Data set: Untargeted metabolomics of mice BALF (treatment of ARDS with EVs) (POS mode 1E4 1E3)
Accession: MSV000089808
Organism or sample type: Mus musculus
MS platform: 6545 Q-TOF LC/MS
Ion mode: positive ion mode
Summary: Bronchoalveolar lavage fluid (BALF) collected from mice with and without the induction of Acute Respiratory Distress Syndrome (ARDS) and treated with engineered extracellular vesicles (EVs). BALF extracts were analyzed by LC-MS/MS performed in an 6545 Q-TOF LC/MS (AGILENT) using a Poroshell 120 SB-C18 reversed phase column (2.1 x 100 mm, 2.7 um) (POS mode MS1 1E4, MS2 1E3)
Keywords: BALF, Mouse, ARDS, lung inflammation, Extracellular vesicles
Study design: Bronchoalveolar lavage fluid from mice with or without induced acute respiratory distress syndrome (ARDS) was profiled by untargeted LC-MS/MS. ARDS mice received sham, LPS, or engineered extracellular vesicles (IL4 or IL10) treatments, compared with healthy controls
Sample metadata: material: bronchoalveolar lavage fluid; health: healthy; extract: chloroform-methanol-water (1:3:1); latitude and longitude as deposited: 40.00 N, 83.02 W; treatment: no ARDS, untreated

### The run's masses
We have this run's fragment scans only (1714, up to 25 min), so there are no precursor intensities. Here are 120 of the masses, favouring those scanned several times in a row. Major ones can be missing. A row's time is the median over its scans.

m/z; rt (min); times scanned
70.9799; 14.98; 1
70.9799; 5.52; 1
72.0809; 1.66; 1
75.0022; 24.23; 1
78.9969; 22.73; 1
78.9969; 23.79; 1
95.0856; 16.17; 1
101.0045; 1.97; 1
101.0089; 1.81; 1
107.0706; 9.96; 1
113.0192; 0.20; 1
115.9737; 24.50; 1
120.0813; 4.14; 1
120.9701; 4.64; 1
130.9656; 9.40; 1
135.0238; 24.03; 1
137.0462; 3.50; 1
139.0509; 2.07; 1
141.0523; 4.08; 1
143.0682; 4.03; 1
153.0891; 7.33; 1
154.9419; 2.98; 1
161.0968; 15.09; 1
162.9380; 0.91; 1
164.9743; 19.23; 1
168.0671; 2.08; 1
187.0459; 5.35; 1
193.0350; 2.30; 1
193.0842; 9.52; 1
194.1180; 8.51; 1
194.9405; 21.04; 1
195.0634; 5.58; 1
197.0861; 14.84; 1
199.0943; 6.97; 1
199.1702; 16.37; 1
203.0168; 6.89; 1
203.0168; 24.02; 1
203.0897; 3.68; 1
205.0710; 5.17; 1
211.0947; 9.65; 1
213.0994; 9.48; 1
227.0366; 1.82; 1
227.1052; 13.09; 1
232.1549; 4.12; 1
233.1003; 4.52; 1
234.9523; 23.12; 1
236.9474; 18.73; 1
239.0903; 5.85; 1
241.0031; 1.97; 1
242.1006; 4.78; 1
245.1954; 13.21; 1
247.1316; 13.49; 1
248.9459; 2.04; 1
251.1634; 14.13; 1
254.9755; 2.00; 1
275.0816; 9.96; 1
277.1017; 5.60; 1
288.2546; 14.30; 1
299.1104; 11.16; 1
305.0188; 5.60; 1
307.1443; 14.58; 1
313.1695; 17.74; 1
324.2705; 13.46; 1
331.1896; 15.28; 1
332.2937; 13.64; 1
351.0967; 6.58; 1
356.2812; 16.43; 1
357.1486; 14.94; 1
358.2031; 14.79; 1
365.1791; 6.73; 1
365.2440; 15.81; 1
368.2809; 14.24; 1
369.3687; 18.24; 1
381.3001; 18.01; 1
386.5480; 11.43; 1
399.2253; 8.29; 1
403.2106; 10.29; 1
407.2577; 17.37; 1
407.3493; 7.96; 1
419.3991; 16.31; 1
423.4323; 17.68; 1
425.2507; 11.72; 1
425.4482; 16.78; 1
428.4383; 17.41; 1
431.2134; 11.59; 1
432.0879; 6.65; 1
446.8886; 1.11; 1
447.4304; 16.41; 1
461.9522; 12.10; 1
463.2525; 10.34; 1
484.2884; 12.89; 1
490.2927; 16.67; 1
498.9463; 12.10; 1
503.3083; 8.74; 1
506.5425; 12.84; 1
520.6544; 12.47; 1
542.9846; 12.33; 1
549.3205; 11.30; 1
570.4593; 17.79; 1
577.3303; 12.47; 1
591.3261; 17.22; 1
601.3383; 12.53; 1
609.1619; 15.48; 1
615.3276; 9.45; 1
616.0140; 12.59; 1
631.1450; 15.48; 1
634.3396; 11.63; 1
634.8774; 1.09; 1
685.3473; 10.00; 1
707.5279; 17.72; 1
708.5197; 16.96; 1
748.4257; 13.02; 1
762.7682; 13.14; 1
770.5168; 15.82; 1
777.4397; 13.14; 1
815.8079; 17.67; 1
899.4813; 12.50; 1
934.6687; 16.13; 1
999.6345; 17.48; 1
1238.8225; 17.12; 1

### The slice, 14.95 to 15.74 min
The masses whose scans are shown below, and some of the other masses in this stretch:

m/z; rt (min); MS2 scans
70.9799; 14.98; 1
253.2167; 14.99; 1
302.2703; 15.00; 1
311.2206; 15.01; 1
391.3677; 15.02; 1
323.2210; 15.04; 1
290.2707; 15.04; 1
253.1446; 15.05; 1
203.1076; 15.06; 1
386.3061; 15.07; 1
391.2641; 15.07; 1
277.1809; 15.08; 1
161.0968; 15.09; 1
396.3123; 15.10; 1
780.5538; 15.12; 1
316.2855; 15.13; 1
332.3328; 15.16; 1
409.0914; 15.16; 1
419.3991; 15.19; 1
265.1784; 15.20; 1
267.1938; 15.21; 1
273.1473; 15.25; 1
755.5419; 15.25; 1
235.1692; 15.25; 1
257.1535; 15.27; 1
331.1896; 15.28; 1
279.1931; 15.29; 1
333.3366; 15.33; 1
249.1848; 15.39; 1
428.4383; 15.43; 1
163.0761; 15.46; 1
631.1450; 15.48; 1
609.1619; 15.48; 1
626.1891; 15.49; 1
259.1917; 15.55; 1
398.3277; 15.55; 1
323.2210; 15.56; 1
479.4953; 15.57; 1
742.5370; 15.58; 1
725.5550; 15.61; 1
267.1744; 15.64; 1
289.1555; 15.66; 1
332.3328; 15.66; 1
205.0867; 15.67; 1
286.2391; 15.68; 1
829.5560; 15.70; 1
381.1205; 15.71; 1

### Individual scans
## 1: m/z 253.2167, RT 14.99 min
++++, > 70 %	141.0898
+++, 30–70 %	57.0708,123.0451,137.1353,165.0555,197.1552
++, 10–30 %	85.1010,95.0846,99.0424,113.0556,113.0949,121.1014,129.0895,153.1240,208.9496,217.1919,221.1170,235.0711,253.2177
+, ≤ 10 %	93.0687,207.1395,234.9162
Ion formula C16H29O2+; adduct and structure open.

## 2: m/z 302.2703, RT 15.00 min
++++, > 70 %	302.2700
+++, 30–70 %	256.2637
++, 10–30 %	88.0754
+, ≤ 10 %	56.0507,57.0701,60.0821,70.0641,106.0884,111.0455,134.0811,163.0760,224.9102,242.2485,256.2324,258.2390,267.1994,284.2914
C17H36NO3+; most likely C17H35NO3 as [M+H]+. No structure assigned. Class: Carboxylic acids and derivatives.
Fragment ions: 302.2700 = precursor | 256.2637 = C16H34NO+ | 134.0811 = C5H12NO3+ | 88.0754 = C4H10NO+ | 57.0701 = C4H9+

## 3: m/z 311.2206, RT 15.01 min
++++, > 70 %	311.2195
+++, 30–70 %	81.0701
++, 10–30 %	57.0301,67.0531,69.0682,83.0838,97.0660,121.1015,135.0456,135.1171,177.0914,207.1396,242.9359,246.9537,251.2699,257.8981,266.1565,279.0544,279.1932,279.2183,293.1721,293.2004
Precursor loses CH4O to 279.1932. No confident formula. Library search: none.

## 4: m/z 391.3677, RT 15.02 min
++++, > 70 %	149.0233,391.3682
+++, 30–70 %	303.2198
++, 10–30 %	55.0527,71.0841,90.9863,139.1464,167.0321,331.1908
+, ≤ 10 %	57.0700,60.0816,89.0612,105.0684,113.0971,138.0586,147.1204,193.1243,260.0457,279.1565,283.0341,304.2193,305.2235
Ion formula C23H48N2NaO+; adduct and structure open. This ion alone may not settle the call.

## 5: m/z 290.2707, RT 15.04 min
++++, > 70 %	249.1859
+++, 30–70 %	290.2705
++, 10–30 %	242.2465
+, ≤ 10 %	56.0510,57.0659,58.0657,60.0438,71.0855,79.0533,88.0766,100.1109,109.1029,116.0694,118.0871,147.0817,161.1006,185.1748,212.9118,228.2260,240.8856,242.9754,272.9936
Best ion formula, uncertain: C16H36NO3+. This scan alone may not settle the call. Much of the strong signal is not assigned to this ion.

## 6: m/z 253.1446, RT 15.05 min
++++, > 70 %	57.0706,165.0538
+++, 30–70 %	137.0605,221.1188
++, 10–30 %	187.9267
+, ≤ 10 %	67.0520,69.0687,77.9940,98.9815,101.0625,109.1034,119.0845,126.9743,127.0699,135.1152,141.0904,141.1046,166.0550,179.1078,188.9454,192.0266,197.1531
C14H21O4+; most likely C14H20O4 as [M+H]+. No structure assigned.
Fragment ions: 221.1188 = C13H17O3+ | 197.1531 = C12H21O2+ | 179.1078 = C11H15O2+ | 165.0538 = C9H9O3+ | 141.0904 = C8H13O2+ | 137.0605 = C8H9O2+ | 57.0706 = C4H9+

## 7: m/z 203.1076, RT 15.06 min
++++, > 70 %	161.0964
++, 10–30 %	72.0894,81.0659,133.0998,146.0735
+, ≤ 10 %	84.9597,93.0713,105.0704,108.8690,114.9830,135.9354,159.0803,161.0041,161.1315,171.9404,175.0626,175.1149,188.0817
C13H15O2+; most likely C13H14O2 as [M+H]+. No structure assigned. This scan alone may not settle the call.
Fragment ions: 161.0964 = C11H13O+ | 146.0735 = C10H10O+• | 105.0704 = C8H9+

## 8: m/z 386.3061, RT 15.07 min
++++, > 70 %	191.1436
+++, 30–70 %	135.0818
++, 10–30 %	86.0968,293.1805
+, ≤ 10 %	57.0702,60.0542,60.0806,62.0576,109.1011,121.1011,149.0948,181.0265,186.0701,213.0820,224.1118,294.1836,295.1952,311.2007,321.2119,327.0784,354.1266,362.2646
Tentatively 2,2'-Methylenebis(6-tert-butyl-4-ethylphenol), CCc1cc(Cc2cc(CC)cc(C(C)(C)C)c2O)c(O)c(C(C)(C)C)c1 or a related isomer (C25H36O2, [M+NH4]+). Class: Benzene and substituted derivatives.
Fragment ions: 191.1436 = C13H19O+ | 135.0818 = C9H11O+ | 57.0702 = C4H9+
Possible structures for C25H36O2 [M+NH4]+ (probability): 2,2'-Methylenebis(6-tert-butyl-4-ethylphenol), CCc1cc(Cc2cc(CC)cc(C(C)(C)C)c2O)c(O)c(C(C)(C)C)c1, p=0.31 | COc1c(Cc2cc(C)cc(C(C)(C)C)c2OC)cc(C)cc1C(C)(C)C, p=0.16 | other, p=0.53

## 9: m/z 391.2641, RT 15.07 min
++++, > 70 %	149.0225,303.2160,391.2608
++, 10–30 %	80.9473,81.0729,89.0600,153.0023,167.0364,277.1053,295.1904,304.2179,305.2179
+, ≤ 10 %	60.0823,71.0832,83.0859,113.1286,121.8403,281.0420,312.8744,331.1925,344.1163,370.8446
Comes out with scan 8, and the two masses fit one molecule, C25H36O2, as [M+NH4]+ there and [M+Na]+ here. That would make the ion C25H36NaO2+.

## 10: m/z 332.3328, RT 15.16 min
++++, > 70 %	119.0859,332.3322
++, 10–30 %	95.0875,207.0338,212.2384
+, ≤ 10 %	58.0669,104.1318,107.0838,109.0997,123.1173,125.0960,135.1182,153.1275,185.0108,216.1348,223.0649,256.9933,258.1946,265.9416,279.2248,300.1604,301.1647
Ion formula C23H42N+; adduct and structure open.
Fragment ions: 332.3322 = precursor | 212.2384 = C14H30N+ | 135.1182 = C10H15+ | 119.0859 = C9H11+

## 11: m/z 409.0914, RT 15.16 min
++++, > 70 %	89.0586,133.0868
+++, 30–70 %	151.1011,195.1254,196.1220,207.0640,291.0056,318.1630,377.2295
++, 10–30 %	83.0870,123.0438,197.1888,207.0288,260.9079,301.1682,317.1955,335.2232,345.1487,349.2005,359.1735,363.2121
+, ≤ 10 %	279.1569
Best ion formula, uncertain: C20H18NaO8+.

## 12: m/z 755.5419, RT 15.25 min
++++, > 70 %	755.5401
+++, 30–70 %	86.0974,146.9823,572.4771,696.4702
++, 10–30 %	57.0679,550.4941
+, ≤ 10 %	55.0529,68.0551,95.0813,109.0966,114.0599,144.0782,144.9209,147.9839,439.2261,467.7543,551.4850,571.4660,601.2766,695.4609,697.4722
Precursor loses C3H9N to 696.4702. No confident formula. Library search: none.

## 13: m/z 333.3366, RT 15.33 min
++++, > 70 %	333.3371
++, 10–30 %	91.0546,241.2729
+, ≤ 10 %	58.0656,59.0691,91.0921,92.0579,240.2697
Tentatively Benzyl-dimethyl-tetradecylammonium, CCCCCCCCCCCCCC[N+](C)(C)Cc1ccccc1 or a related isomer (C23H42N, [M]+). What was isolated is the M+1 isotope of that ion.

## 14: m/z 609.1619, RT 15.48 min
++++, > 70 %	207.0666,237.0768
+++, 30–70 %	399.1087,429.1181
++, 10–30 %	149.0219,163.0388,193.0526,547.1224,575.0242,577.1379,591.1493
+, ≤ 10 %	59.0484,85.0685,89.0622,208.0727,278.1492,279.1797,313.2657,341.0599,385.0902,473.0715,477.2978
C31H29O13+; most likely C31H28O13 as [M+H]+. No structure assigned.
Fragment ions: 591.1493 = C31H27O12+ | 577.1379 = C30H25O12+ | 547.1224 = C29H23O11+ | 429.1181 = C22H21O9+ | 399.1087 = C21H19O8+ | 385.0902 = C20H17O8+ | 237.0768 = C12H13O5+ | 207.0666 = C11H11O4+ | 163.0388 = C9H7O3+ | 59.0484 = C3H7O+

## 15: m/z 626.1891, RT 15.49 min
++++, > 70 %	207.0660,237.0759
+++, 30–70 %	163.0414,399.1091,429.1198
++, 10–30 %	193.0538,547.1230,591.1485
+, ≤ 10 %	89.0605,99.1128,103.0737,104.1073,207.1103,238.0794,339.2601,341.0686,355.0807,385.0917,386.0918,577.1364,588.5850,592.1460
Appears at about the same time as scan 14, and together they fit one molecule, C31H28O13, as [M+H]+ there and [M+NH4]+ here. The ion is then C31H32NO13+.
Fragment ions: 592.1460 = C30H26NO12+ | 591.1485 = C31H27O12+ | 577.1364 = C30H25O12+ | 547.1230 = C29H23O11+ | 429.1198 = C22H21O9+ | 399.1091 = C21H19O8+ | 386.0918 = C12H20NO13+ | 385.0917 = C20H17O8+ | 237.0759 = C12H13O5+ | 207.0660 = C11H11O4+ | 193.0538 = C13H7NO+• | 89.0605 = C4H9O2+

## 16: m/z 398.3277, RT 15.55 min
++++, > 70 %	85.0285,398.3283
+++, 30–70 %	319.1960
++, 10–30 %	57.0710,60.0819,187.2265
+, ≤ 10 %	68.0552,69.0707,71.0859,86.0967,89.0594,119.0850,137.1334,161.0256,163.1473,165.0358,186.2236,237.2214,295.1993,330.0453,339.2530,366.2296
[M+H]+ of CAR 16:1, C23H43NO4 (rule-based lipid annotation). The chain is known only by its carbons and double bonds.
Fragment ions: 398.3283 = precursor | 339.2530 = C20H35O4+ | 237.2214 = C16H29O+ | 163.1473 = C12H19+ | 137.1334 = C10H17+ | 119.0850 = C9H11+ | 86.0967 = C5H12N+ | 85.0285 = C4H5O2+ | 71.0859 = C5H11+ | 69.0707 = C5H9+ | 60.0819 = C3H10N+ | 57.0710 = C4H9+

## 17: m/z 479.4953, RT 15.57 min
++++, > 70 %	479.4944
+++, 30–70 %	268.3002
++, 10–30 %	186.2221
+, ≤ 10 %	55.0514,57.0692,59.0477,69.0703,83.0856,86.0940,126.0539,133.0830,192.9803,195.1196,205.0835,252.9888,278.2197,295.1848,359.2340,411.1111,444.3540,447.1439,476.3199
Best ion formula, uncertain: C31H63N2O+.
Fragment ions: 479.4944 = precursor | 268.3002 = C18H38N+ | 186.2221 = C12H28N+ | 83.0856 = C6H11+ | 69.0703 = C5H9+ | 57.0692 = C4H9+

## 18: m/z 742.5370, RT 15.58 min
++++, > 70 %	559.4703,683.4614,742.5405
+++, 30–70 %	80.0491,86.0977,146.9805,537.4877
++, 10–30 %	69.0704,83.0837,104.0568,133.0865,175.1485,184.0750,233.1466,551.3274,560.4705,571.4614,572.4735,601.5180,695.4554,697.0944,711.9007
Best ion formula, uncertain: C39H78NNaO8P+. Class: Glycerophospholipids.
Fragment ions: 742.5405 = precursor | 683.4614 = C36H69NaO8P+ | 601.5180 = C37H70NaO4+ | 175.1485 = C13H19+ | 86.0977 = C5H12N+ | 80.0491 = C5H6N+ | 69.0704 = C5H9+

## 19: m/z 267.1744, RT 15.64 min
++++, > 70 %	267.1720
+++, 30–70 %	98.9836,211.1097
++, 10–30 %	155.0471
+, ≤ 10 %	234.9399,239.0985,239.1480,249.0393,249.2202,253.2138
[M+H]+ of C12H27O4P, probably Tributyl phosphate, CCCCOP(=O)(OCCCC)OCCCC. Class: Organic phosphoric acids and derivatives.
Fragment ions: 267.1720 = precursor | 211.1097 = C8H20O4P+ from *OP(=O)(OCCCC)OCCCC | 155.0471 = C4H12O4P+ | 98.9836 = H4O4P+
Possible structures for C12H27O4P [M+H]+ (probability): Tributyl phosphate, CCCCOP(=O)(OCCCC)OCCCC, p=0.89 | other, p=0.11

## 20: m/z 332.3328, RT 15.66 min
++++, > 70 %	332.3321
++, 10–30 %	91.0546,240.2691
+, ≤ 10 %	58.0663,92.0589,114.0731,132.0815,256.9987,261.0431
Ion formula C23H42N+; adduct and structure open. Class: Benzene and substituted derivatives.
Fragment ions: 332.3321 = precursor | 240.2691 = C16H34N+ | 91.0546 = C7H7+ | 58.0663 = C3H8N+

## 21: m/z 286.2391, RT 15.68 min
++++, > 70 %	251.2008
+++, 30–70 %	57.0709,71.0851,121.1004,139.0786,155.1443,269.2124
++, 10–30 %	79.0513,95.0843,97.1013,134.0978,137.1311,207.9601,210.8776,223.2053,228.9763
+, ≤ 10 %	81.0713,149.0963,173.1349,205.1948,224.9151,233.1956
Ion formula C16H32NO3+; adduct and structure open.
Fragment ions: 269.2124 = C16H29O3+ | 251.2008 = C16H27O2+ | 223.2053 = C15H27O+ | 205.1948 = C15H25+ | 155.1443 = C10H19O+ | 149.0963 = C10H13O+ | 121.1004 = C9H13+ | 97.1013 = C7H13+ | 71.0851 = C5H11+ | 57.0709 = C4H9+

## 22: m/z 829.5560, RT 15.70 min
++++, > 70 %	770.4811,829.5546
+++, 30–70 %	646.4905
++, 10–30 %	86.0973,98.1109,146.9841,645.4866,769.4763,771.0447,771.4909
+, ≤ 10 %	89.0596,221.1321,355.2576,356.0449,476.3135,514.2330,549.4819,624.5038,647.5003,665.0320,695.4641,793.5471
Best ion formula, uncertain: C46H80NNaO8P+. What was isolated is the M+1 isotope of that ion.

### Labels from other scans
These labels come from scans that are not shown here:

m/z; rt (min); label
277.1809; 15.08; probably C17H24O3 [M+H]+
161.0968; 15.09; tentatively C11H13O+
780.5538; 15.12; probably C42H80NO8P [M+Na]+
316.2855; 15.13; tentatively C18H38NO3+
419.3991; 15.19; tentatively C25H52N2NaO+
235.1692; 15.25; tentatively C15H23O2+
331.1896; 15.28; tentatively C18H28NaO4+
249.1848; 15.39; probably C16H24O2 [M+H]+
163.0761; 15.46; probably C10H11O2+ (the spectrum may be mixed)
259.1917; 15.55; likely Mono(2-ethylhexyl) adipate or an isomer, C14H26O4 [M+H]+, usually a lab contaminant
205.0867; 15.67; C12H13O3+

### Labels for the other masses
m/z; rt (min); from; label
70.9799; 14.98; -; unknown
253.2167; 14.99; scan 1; probably C16H29O2+
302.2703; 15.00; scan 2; probably C17H35NO3 [M+H]+
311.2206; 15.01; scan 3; unknown
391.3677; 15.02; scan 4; probably C23H48N2NaO+
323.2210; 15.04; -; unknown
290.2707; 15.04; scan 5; tentatively C16H36NO3+ (the spectrum may be mixed)
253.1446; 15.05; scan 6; probably C14H20O4 [M+H]+
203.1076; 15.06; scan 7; probably C13H14O2 [M+H]+
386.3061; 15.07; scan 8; tentatively 2,2'-Methylenebis(6-tert-butyl-4-ethylphenol) or an isomer, C25H36O2 [M+NH4]+, usually a lab contaminant
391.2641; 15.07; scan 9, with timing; probably [M+Na]+ of the molecule that gives 386.3061 (C25H36O2), usually a lab contaminant
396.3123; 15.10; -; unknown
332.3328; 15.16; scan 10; C23H42N+
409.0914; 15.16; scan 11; tentatively C20H18NaO8+
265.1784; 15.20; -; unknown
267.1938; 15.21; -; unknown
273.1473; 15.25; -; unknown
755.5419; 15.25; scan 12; unknown
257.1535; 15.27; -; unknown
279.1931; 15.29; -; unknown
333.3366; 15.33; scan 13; perhaps an isotope peak of C23H42N+
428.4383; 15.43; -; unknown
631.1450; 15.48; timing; probably [M+Na]+ of the molecule that gives 609.1619 (C31H28O13)
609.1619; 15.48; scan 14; probably C31H28O13 [M+H]+
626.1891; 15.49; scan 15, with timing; probably [M+NH4]+ of the molecule that gives 609.1619 (C31H28O13)
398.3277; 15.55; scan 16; CAR 16:1, C23H43NO4 [M+H]+
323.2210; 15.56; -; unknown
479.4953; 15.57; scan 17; tentatively C31H63N2O+
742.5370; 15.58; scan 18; tentatively C39H78NNaO8P+
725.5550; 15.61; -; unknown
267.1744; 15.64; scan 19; likely Tributyl phosphate, C12H27O4P [M+H]+, usually a lab contaminant
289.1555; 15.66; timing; probably [M+Na]+ of the molecule that gives 267.1744 (likely Tributyl phosphate), usually a lab contaminant
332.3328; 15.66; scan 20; C23H42N+
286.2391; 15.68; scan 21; C16H32NO3+
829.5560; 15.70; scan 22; perhaps an isotope peak of C46H80NNaO8P+
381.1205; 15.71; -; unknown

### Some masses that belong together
- At 15.07 min, 2 masses probably come from one molecule, tentatively 2,2'-Methylenebis(6-tert-butyl-4-ethylphenol) or an isomer (C25H36O2), usually a lab contaminant: 386.3061 [M+NH4]+ and 391.2641 [M+Na]+.
- At 15.48 min, 3 masses probably come from one molecule, C31H28O13: 609.1619 [M+H]+, 631.1450 [M+Na]+ and 626.1891 [M+NH4]+.
- At 15.64 min, 2 masses probably come from one molecule, likely Tributyl phosphate (C12H27O4P), usually a lab contaminant: 267.1744 [M+H]+ and 289.1555 [M+Na]+.